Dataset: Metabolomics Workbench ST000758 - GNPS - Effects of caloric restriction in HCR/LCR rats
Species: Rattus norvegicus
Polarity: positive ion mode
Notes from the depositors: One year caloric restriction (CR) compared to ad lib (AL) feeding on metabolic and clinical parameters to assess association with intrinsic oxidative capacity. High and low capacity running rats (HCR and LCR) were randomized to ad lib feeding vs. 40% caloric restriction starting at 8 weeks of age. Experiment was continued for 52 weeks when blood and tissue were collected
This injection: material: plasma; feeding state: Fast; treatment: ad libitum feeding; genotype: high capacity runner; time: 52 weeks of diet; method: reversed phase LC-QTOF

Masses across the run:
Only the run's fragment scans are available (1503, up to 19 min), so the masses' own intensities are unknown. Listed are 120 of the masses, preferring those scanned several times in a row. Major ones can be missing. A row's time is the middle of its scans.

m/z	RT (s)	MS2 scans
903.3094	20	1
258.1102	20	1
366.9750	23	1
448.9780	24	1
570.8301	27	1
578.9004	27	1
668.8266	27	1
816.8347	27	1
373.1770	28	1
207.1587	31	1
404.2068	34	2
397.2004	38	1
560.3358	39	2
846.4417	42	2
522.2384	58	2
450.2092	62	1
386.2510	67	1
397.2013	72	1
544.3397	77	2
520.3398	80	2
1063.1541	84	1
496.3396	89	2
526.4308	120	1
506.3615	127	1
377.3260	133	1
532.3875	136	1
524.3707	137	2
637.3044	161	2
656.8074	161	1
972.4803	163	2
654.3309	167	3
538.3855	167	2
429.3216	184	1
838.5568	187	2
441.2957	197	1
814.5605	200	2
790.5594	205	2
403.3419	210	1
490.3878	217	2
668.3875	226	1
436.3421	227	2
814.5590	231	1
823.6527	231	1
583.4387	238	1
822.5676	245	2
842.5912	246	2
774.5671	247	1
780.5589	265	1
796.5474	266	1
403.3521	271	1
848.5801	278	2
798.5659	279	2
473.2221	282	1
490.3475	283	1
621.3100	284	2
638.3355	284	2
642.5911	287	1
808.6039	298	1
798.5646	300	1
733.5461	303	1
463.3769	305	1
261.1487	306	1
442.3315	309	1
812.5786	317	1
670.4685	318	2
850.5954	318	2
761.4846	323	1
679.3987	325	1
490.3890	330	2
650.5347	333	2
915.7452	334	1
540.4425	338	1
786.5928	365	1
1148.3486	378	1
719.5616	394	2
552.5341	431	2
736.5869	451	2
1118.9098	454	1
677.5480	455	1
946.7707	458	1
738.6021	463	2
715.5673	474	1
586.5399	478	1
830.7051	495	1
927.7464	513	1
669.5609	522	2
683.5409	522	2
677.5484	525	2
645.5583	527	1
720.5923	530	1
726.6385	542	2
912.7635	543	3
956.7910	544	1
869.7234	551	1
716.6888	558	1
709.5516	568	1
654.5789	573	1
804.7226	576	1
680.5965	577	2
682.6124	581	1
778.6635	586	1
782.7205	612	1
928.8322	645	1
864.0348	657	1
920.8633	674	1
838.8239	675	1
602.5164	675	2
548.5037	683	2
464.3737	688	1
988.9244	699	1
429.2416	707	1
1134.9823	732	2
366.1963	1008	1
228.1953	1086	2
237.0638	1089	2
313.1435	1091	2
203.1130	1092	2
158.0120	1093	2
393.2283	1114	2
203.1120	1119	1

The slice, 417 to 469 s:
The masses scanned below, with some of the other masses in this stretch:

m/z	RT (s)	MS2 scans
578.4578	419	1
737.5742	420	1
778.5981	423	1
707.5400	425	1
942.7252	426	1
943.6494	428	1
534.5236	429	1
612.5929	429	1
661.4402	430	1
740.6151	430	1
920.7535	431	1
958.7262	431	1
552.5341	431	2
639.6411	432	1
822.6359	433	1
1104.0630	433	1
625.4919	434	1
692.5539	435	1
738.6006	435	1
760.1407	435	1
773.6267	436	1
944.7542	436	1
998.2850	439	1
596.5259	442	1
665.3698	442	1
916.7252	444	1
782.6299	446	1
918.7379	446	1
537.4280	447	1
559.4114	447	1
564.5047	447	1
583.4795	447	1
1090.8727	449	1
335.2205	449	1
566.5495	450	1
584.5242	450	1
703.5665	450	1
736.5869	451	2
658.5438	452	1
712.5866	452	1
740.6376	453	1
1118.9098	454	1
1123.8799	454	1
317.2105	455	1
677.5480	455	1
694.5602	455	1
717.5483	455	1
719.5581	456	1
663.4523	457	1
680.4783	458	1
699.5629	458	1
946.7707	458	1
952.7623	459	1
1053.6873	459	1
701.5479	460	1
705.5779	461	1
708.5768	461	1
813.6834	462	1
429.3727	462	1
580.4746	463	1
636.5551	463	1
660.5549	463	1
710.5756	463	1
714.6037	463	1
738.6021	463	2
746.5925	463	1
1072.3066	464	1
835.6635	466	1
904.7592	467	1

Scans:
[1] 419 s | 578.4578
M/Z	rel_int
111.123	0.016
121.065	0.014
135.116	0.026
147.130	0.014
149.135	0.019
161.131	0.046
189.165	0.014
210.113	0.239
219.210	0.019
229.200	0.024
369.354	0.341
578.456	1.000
Ion C38H60NO3+, likely [M+H]+ of C38H59NO3; structure open. Confidence 0.76. Likely class: Steroids and steroid derivatives.
Peak formulas, by exact mass: 578.456 C38H60NO3+ precursor; 369.354 C27H45+; 210.113 C11H16NO3+; 189.165 C14H21+; 135.116 C10H15+; 121.065 C8H9O+

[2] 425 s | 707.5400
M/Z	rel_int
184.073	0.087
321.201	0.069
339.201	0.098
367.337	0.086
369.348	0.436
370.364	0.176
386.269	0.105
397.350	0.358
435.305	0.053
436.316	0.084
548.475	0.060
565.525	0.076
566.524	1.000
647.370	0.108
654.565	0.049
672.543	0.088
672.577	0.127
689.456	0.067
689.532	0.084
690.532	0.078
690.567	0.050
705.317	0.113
Tentative composition C38H77NO8P+. What was isolated is the M+1 isotope of that ion. Confidence 0.53.

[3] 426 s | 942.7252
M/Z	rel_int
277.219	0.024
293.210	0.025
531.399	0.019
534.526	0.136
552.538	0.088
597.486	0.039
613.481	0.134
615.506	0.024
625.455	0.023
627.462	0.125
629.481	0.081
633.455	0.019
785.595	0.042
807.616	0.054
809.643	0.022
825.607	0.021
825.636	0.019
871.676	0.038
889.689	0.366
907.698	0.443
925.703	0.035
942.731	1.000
Tentative composition C53H100NO12+. A better scan would help confirm this.

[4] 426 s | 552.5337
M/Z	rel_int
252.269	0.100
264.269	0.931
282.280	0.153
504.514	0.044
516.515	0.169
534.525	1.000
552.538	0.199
Level 3: Cer 18:1;O2/17:0 | C35H69NO3 | [M+H]+.
Peak formulas, by exact mass: 552.538 C35H70NO3+ precursor; 534.525 C35H68NO2+ loss of H2O; 516.515 C35H66NO+ loss of 2 H2O; 504.514 C34H66NO+ loss of CH4O2; 282.280 C18H36NO+; 264.269 C18H34N+; 252.269 C17H34N+

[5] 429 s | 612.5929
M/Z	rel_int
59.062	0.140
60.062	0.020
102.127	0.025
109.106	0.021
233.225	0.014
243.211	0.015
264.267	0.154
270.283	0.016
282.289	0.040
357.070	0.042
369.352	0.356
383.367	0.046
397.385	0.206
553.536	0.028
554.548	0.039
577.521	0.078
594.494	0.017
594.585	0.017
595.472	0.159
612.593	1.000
Tentative composition C38H78NO4+.

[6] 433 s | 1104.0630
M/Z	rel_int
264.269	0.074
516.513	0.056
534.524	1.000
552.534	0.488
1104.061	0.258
Comes out with scan 4, and the two masses fit one molecule, C35H69NO3, as [M+H]+ there and [2M+H]+ here. The ion is then C70H139N2O6+.

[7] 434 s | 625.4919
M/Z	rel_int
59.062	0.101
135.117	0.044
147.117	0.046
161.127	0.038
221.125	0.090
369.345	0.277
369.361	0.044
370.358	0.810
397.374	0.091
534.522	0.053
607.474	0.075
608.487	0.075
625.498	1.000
By mass alone: 147.117 C11H15+, 135.117 C10H15+. No confident formula. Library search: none.

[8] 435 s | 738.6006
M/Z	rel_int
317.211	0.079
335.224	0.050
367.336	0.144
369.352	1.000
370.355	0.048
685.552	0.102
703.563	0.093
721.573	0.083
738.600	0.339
Tentatively CCCCCC(O)C=CC1C(O)CC(=O)C1CC=CCCCC(=O)OC1CCC2(C)C(=CCC3C2CCC2(C)C(C(C)CCCC(C)C)CCC32)C1 or a related isomer (C47H76O5, [M+NH4]+). Confidence 0.51. Likely class: Steroids and steroid derivatives.
Ranked candidates for C47H76O5 [M+NH4]+: CCCCCC(O)C=CC1C(O)CC(=O)C1CC=CCCCC(=O)OC1CCC2(C)C(=CCC3C2CCC2(C)C(C(C)CCCC(C)C)CCC32)C1 30%; not listed 70%
Peak formulas, by exact mass: 738.600 C47H80NO5+ precursor; 369.352 C27H45+; 367.336 C27H43+; 335.224 C20H31O4+; 317.211 C20H29O3+

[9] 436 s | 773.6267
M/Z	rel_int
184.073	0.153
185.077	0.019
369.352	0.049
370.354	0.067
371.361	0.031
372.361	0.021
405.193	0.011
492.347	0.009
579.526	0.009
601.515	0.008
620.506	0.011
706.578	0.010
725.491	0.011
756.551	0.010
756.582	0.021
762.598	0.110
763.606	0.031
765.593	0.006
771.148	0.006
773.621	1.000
Tentative composition C44H87NO7P+. What was isolated is the M+1 isotope of that ion.

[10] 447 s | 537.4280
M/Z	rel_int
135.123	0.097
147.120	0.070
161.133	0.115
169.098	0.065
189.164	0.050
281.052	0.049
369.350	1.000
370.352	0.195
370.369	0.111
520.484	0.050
Tentative composition C34H58NaO3+. Confidence 0.59.
Peak formulas, by exact mass: 189.164 C14H21+; 161.133 C12H17+

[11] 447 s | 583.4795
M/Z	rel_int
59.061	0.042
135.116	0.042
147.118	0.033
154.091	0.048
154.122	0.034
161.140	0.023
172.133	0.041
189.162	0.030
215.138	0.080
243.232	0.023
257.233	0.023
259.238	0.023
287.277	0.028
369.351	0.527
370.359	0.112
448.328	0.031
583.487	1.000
By mass alone: 147.118 C11H15+, 135.116 C10H15+, 59.061 C2H7N2+. No confident formula. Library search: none.

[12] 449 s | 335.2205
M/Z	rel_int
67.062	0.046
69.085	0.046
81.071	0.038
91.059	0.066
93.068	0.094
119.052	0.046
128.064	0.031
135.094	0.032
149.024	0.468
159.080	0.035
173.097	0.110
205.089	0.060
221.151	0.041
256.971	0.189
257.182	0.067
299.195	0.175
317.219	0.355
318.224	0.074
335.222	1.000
Composition C20H31O4+; not identified further. A better scan would help confirm this.

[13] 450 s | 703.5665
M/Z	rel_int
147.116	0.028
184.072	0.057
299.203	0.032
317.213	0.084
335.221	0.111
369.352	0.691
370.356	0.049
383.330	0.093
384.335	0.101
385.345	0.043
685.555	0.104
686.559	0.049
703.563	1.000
Tentative composition C47H75O4+. Confidence 0.85. Likely class: Steroids and steroid derivatives.
Peak formulas, by exact mass: 703.563 C47H75O4+ precursor; 685.555 C47H73O3+ loss of H2O; 385.345 C27H45O+; 383.330 C27H43O+; 369.352 C27H45+; 335.221 C20H31O4+; 317.213 C20H29O3+; 299.203 C20H27O2+; 147.116 C11H15+

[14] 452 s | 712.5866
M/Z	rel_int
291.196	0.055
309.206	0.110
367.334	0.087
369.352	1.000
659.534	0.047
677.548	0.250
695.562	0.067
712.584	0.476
Ion C45H78NO5+, likely [M+NH4]+ of C45H74O5; structure open. Confidence 0.82. Likely class: Steroids and steroid derivatives.
Ranked candidates for C45H74O5 [M+NH4]+: CCCCCC(O)C=CC1C(O)CC(O)C1CC=CCC(=O)OC1CCC2(C)C(=CCC3C2CCC2(C)C(C(C)CCCC(C)C)CCC32)C1 26%; not listed 74%
Peak formulas, by exact mass: 712.584 C45H78NO5+ precursor; 695.562 C45H75O5+ loss of NH3; 677.548 C45H73O4+ loss of H2O + NH3; 369.352 C27H45+; 367.334 C27H43+; 309.206 C18H29O4+; 291.196 C18H27O3+

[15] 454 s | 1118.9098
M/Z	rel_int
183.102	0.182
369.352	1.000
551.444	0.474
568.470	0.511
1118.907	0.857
Tentatively the lipid CE 10:3;O (C37H58O3, [2M+NH4]+). Another ion of the same compound would help confirm this. Confidence 0.66.
Peak formulas, by exact mass: 1118.907 C74H120NO6+ precursor; 369.352 C27H45+; 183.102 C10H15O3+

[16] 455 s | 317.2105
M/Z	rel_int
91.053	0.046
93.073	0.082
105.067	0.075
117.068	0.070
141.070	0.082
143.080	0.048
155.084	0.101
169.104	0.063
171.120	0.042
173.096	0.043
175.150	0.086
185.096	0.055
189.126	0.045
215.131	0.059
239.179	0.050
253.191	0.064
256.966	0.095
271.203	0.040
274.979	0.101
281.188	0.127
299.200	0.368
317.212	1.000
Ion C20H29O3+, likely [M+H]+ of C20H28O3; structure open.

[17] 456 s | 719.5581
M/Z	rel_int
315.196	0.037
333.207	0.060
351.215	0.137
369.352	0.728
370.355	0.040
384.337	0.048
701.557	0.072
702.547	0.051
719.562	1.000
Ion C47H75O5+, likely [M+H]+ of C47H74O5; structure open. Confidence 0.85. Likely class: Steroids and steroid derivatives.
Peak formulas, by exact mass: 719.562 C47H75O5+ precursor; 369.352 C27H45+; 351.215 C20H31O5+; 333.207 C20H29O4+; 315.196 C20H27O3+

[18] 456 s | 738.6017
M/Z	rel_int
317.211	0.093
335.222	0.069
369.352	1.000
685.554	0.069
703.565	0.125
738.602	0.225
Tentatively CCCCCC(O)C=CC1C(O)CC(=O)C1CC=CCCCC(=O)OC1CCC2(C)C(=CCC3C2CCC2(C)C(C(C)CCCC(C)C)CCC32)C1 or a related isomer (C47H76O5, [M+NH4]+). Confidence 0.51. Likely class: Steroids and steroid derivatives.
Ranked candidates for C47H76O5 [M+NH4]+: CCCCCC(O)C=CC1C(O)CC(=O)C1CC=CCCCC(=O)OC1CCC2(C)C(=CCC3C2CCC2(C)C(C(C)CCCC(C)C)CCC32)C1 30%; not listed 70%
Peak formulas, by exact mass: 738.602 C47H80NO5+ precursor; 703.565 C47H75O4+ loss of H2O + NH3; 685.554 C47H73O3+ loss of 2 H2O + NH3; 369.352 C27H45+; 335.222 C20H31O4+; 317.211 C20H29O3+

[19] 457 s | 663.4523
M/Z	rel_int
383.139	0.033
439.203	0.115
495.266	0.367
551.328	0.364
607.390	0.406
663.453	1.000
Level 2: Tris(2,4-di-tert-butylphenyl)phosphate | C42H63O4P | [M+H]+ | P(=O)(Oc1ccc(C(C)(C)C)cc1C(C)(C)C)(Oc1ccc(C(C)(C)C)cc1C(C)(C)C)Oc1ccc(C(C)(C)C)cc1C(C)(C)C. (Organic phosphoric acids and derivatives).
Peak formulas, by exact mass: 663.453 C42H64O4P+ precursor; 607.390 C38H56O4P+ loss of C4H8; 551.328 C34H48O4P+ loss of C8H16; 495.266 C30H40O4P+ loss of C12H24; 439.203 C26H32O4P+

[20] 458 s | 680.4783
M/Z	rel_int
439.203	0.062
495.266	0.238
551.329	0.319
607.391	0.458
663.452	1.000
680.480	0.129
Appears at about the same time as scan 19, and the two masses fit one molecule, C42H63O4P, as [M+H]+ there and [M+NH4]+ here. Likely Tris(2,4-di-tert-butylphenyl)phosphate, CC(C)(C)c1ccc(OP(=O)(Oc2ccc(C(C)(C)C)cc2C(C)(C)C)Oc2ccc(C(C)(C)C)cc2C(C)(C)C)c(C(C)(C)C)c1 or a close isomer (C42H63O4P, [M+NH4]+). Confidence 0.78. Likely class: Organic phosphoric acids and derivatives.
Ranked candidates for C42H63O4P [M+NH4]+: Tris(2,4-di-tert-butylphenyl)phosphate, CC(C)(C)c1ccc(OP(=O)(Oc2ccc(C(C)(C)C)cc2C(C)(C)C)Oc2ccc(C(C)(C)C)cc2C(C)(C)C)c(C(C)(C)C)c1 36%; tris(3,5-ditert-butylphenyl) phosphate, CC(C)(C)c1cc(OP(=O)(Oc2cc(C(C)(C)C)cc(C(C)(C)C)c2)Oc2cc(C(C)(C)C)cc(C(C)(C)C)c2)cc(C(C)(C)C)c1 4%; not listed 60%
Peak formulas, by exact mass: 680.480 C42H67NO4P+ precursor; 663.452 C42H64O4P+ loss of NH3; 607.391 C38H56O4P+ loss of C4H11N; 551.329 C34H48O4P+ loss of C8H19N; 495.266 C30H40O4P+ loss of C12H27N; 439.203 C26H32O4P+

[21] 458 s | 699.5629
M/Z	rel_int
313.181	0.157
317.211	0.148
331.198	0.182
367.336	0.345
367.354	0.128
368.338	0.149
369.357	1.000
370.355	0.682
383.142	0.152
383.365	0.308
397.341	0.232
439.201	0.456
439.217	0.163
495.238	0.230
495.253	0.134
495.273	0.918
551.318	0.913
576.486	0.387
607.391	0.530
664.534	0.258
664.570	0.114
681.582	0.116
No confident formula. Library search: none.

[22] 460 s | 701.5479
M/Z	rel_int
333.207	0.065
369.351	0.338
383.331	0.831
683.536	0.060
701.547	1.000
Elutes with scan 17, and together they fit one molecule, C47H74O5, as [M+H]+ there and [M+H-H2O]+ here. The ion is then C47H73O4+.
Peak formulas, by exact mass: 701.547 C47H73O4+ precursor; 383.331 C27H43O+; 369.351 C27H45+; 333.207 C20H29O4+

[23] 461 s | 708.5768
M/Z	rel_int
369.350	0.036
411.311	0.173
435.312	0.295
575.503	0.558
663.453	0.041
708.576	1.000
Ion C42H78NO7+, likely [M+NH4]+ of C42H74O7; structure open. Confidence 0.96. Likely class: Glycerolipids.
Peak formulas, by exact mass: 708.576 C42H78NO7+ precursor; 575.503 C37H67O4+ loss of C5H11NO3; 435.312 C26H43O5+; 411.311 C24H43O5+; 369.350 C27H45+

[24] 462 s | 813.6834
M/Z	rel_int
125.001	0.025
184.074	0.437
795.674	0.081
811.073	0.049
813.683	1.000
Lipid: SM 42:2;O2 (C47H93N2O6P, [M+H]+).
Peak formulas, by exact mass: 813.683 C47H94N2O6P+ precursor; 795.674 C47H92N2O5P+ loss of H2O; 184.074 C5H15NO4P+; 125.001 C2H6O4P+

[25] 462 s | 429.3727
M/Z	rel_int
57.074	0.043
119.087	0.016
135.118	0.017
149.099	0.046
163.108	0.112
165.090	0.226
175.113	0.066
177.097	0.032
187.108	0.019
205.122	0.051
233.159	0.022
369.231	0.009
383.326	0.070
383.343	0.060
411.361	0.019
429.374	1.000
Composition C29H49O2+; not identified further.

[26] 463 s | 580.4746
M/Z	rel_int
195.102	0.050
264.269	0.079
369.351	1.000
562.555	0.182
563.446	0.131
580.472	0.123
Tentatively CCCCOc1ccc(C(=O)OC2CCC3(C)C(=CCC4C3CCC3(C)C(C(C)CCCC(C)C)CCC43)C2)cc1 or a related isomer (C38H58O3, [M+NH4]+). Confidence 0.51. Likely class: Steroids and steroid derivatives.
Ranked candidates for C38H58O3 [M+NH4]+: CCCCOc1ccc(C(=O)OC2CCC3(C)C(=CCC4C3CCC3(C)C(C(C)CCCC(C)C)CCC43)C2)cc1 38%; CC(C)CCCC(C)C1CCC2C3CC=C4CC(OC(=O)c5ccccc5CCCCO)CCC4(C)C3CCC12C 7%; not listed 55%
Peak formulas, by exact mass: 580.472 C38H62NO3+ precursor; 563.446 C38H59O3+ loss of NH3; 369.351 C27H45+; 264.269 C18H34N+; 195.102 C11H15O3+

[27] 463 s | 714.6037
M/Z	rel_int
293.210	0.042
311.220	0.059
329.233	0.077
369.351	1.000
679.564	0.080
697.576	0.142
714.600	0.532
Tentatively the lipid CE 18:2;O3 (C45H76O5, [M+NH4]+). Confidence 0.54.
Peak formulas, by exact mass: 714.600 C45H80NO5+ precursor; 697.576 C45H77O5+ loss of NH3; 679.564 C45H75O4+ loss of H2O + NH3; 369.351 C27H45+; 329.233 C18H33O5+

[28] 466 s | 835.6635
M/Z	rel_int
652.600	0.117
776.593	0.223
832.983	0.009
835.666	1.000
Elutes with scan 24, and together they fit one molecule, C47H93N2O6P, as [M+H]+ there and [M+Na]+ here. Probably SM 42:2;O2, C47H93N2O6P, as [M+Na]+. Confidence 0.81.
Peak formulas, by exact mass: 835.666 C47H93N2NaO6P+ precursor; 776.593 C44H84NNaO6P+ loss of C3H9N

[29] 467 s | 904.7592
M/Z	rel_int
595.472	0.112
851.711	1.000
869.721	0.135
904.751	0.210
Tentative composition C55H102NO8+.
Peak formulas, by exact mass: 869.721 C55H97O7+ loss of H2O + NH3; 851.711 C55H95O6+ loss of 2 H2O + NH3

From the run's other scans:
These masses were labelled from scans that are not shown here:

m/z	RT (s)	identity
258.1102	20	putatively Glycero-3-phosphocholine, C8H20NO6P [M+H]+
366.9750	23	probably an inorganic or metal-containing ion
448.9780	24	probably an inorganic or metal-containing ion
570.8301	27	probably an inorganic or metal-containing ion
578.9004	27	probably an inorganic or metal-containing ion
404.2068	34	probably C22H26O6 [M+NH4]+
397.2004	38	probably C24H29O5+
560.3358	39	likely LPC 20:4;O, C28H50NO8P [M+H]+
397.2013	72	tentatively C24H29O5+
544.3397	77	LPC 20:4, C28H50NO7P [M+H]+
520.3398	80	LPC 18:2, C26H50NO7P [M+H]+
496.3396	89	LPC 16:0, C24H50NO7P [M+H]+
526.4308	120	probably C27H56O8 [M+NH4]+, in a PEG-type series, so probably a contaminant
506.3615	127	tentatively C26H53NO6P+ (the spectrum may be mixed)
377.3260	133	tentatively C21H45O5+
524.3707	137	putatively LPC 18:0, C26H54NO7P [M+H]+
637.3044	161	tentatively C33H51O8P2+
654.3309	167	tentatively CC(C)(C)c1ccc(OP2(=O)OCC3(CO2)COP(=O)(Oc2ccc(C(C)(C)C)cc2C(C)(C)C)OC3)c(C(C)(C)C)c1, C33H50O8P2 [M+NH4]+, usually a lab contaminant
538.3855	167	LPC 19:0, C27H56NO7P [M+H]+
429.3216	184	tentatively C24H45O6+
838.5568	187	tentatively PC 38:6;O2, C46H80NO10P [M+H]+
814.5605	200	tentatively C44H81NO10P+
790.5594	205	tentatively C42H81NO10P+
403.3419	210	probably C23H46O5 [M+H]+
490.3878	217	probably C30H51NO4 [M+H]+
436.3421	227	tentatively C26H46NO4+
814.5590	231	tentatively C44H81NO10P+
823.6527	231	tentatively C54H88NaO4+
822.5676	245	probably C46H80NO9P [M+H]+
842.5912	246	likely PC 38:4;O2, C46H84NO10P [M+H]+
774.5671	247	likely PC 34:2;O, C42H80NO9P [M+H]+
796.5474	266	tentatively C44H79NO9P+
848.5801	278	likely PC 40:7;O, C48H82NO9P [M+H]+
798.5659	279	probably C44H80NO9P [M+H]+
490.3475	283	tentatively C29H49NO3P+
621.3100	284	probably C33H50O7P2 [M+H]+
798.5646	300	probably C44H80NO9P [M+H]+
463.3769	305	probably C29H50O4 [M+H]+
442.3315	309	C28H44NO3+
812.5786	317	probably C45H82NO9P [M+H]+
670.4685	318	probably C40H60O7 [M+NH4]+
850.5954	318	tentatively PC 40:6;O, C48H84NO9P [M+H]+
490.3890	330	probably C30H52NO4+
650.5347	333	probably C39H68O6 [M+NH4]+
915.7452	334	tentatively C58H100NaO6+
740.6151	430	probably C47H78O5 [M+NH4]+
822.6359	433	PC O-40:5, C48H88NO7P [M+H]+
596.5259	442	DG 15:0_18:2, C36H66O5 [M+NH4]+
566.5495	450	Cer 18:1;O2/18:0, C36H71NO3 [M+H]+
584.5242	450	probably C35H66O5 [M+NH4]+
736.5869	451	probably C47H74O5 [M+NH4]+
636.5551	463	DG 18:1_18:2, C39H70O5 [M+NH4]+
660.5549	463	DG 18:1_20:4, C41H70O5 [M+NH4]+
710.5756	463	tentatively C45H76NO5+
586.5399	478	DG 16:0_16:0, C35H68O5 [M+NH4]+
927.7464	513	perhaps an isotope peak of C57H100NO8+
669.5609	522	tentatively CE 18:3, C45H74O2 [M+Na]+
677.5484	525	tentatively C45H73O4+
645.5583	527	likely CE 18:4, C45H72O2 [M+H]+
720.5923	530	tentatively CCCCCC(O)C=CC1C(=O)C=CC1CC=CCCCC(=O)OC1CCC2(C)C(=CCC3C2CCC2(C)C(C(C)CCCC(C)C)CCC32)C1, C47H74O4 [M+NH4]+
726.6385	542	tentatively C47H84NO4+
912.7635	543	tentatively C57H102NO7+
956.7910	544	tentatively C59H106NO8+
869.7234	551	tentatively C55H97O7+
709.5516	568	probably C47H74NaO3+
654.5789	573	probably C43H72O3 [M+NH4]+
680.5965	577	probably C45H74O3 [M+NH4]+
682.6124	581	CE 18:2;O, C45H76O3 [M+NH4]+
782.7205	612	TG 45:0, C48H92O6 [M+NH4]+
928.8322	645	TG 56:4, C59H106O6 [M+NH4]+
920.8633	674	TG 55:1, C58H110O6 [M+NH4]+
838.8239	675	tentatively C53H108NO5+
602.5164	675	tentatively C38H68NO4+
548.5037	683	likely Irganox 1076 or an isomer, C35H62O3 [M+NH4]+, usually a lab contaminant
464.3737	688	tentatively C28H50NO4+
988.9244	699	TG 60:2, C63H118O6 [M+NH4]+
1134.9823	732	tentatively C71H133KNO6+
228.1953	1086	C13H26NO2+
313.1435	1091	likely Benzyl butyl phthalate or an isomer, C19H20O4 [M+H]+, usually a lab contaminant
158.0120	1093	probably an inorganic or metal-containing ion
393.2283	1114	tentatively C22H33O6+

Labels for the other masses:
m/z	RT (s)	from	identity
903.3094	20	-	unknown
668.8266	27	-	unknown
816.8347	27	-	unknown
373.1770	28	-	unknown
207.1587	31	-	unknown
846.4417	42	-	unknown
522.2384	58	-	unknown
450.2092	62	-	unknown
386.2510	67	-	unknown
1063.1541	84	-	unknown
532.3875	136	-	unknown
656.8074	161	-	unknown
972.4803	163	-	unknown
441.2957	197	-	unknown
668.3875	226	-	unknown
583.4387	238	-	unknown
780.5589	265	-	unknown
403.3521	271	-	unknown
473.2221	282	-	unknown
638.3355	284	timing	probably [M+NH4]+ of the molecule that gives 621.3100 (C33H50O7P2)
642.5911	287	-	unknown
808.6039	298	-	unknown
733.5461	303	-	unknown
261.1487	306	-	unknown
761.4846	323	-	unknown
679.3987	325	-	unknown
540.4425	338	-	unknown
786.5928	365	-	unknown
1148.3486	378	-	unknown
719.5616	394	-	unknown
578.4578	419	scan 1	probably C38H59NO3 [M+H]+
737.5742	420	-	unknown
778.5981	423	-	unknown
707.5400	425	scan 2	perhaps an isotope peak of C38H77NO8P+
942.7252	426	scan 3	tentatively C53H100NO12+
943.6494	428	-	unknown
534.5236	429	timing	probably [M+H-H2O]+ of the molecule that gives 552.5341 (Cer 18:1;O2/17:0)
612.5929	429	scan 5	tentatively C38H78NO4+
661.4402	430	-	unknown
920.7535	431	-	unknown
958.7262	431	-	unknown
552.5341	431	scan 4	Cer 18:1;O2/17:0, C35H69NO3 [M+H]+
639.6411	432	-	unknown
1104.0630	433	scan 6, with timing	probably [2M+H]+ of the molecule that gives 552.5341 (Cer 18:1;O2/17:0)
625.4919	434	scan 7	unknown
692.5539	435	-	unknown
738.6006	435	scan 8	tentatively CCCCCC(O)C=CC1C(O)CC(=O)C1CC=CCCCC(=O)OC1CCC2(C)C(=CCC3C2CCC2(C)C(C(C)CCCC(C)C)CCC32)C1 or an isomer, C47H76O5 [M+NH4]+
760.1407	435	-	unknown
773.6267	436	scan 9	perhaps an isotope peak of C44H87NO7P+
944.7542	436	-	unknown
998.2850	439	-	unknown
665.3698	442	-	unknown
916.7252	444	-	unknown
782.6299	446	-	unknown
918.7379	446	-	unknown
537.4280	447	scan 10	tentatively C34H58NaO3+
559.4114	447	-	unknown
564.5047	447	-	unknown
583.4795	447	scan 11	unknown
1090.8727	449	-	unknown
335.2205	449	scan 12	probably C20H31O4+
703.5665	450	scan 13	tentatively C47H75O4+
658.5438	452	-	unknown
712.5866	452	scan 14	probably C45H74O5 [M+NH4]+
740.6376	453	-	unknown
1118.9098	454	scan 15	tentatively CE 10:3;O, C37H58O3 [2M+NH4]+
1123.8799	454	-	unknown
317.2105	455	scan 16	probably C20H28O3 [M+H]+
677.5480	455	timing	probably [M+H-H2O]+ of the molecule that gives 712.5866 (C45H74O5)
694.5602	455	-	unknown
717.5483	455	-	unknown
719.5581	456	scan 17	probably C47H74O5 [M+H]+
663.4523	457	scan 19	putatively Tris(2,4-di-tert-butylphenyl)phosphate, C42H63O4P [M+H]+, usually a lab contaminant
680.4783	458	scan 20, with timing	probably [M+NH4]+ of the molecule that gives 663.4523 (putatively Tris(2,4-di-tert-butylphenyl)phosphate), usually a lab contaminant
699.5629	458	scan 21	unknown
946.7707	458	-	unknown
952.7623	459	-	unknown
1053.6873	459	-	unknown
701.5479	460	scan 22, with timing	probably [M+H-H2O]+ of the molecule that gives 719.5581 (C47H74O5)
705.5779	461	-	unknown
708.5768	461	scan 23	probably C42H74O7 [M+NH4]+
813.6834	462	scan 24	SM 42:2;O2, C47H93N2O6P [M+H]+
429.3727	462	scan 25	probably C29H49O2+
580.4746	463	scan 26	tentatively CCCCOc1ccc(C(=O)OC2CCC3(C)C(=CCC4C3CCC3(C)C(C(C)CCCC(C)C)CCC43)C2)cc1 or an isomer, C38H58O3 [M+NH4]+
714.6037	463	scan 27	tentatively CE 18:2;O3, C45H76O5 [M+NH4]+
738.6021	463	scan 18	tentatively CCCCCC(O)C=CC1C(O)CC(=O)C1CC=CCCCC(=O)OC1CCC2(C)C(=CCC3C2CCC2(C)C(C(C)CCCC(C)C)CCC32)C1 or an isomer, C47H76O5 [M+NH4]+
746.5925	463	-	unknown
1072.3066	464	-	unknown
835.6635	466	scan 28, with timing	probably [M+Na]+ of the molecule that gives 813.6834 (SM 42:2;O2)
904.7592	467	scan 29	tentatively C55H102NO8+
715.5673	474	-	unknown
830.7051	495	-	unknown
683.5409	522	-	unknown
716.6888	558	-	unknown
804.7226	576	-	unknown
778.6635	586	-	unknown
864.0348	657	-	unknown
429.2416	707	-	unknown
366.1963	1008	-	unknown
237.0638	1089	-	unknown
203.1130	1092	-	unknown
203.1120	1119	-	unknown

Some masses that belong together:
- At 284 s, 2 masses probably come from one molecule, C33H50O7P2: 621.3100 [M+H]+ and 638.3355 [M+NH4]+.
- At 431 s, 3 masses probably come from one molecule, Cer 18:1;O2/17:0 (C35H69NO3): 552.5341 [M+H]+, 534.5236 [M+H-H2O]+ and 1104.0630 [2M+H]+.
- At 452 s, 2 masses probably come from one molecule, C45H74O5: 712.5866 [M+NH4]+ and 677.5480 [M+H-H2O]+.
- At 456 s, 2 masses probably come from one molecule, C47H74O5: 719.5581 [M+H]+ and 701.5479 [M+H-H2O]+.
- At 457 s, 2 masses probably come from one molecule, putatively Tris(2,4-di-tert-butylphenyl)phosphate (C42H63O4P), usually a lab contaminant: 663.4523 [M+H]+ and 680.4783 [M+NH4]+.
- At 462 s, 2 masses probably come from one molecule, SM 42:2;O2 (C47H93N2O6P): 813.6834 [M+H]+ and 835.6635 [M+Na]+.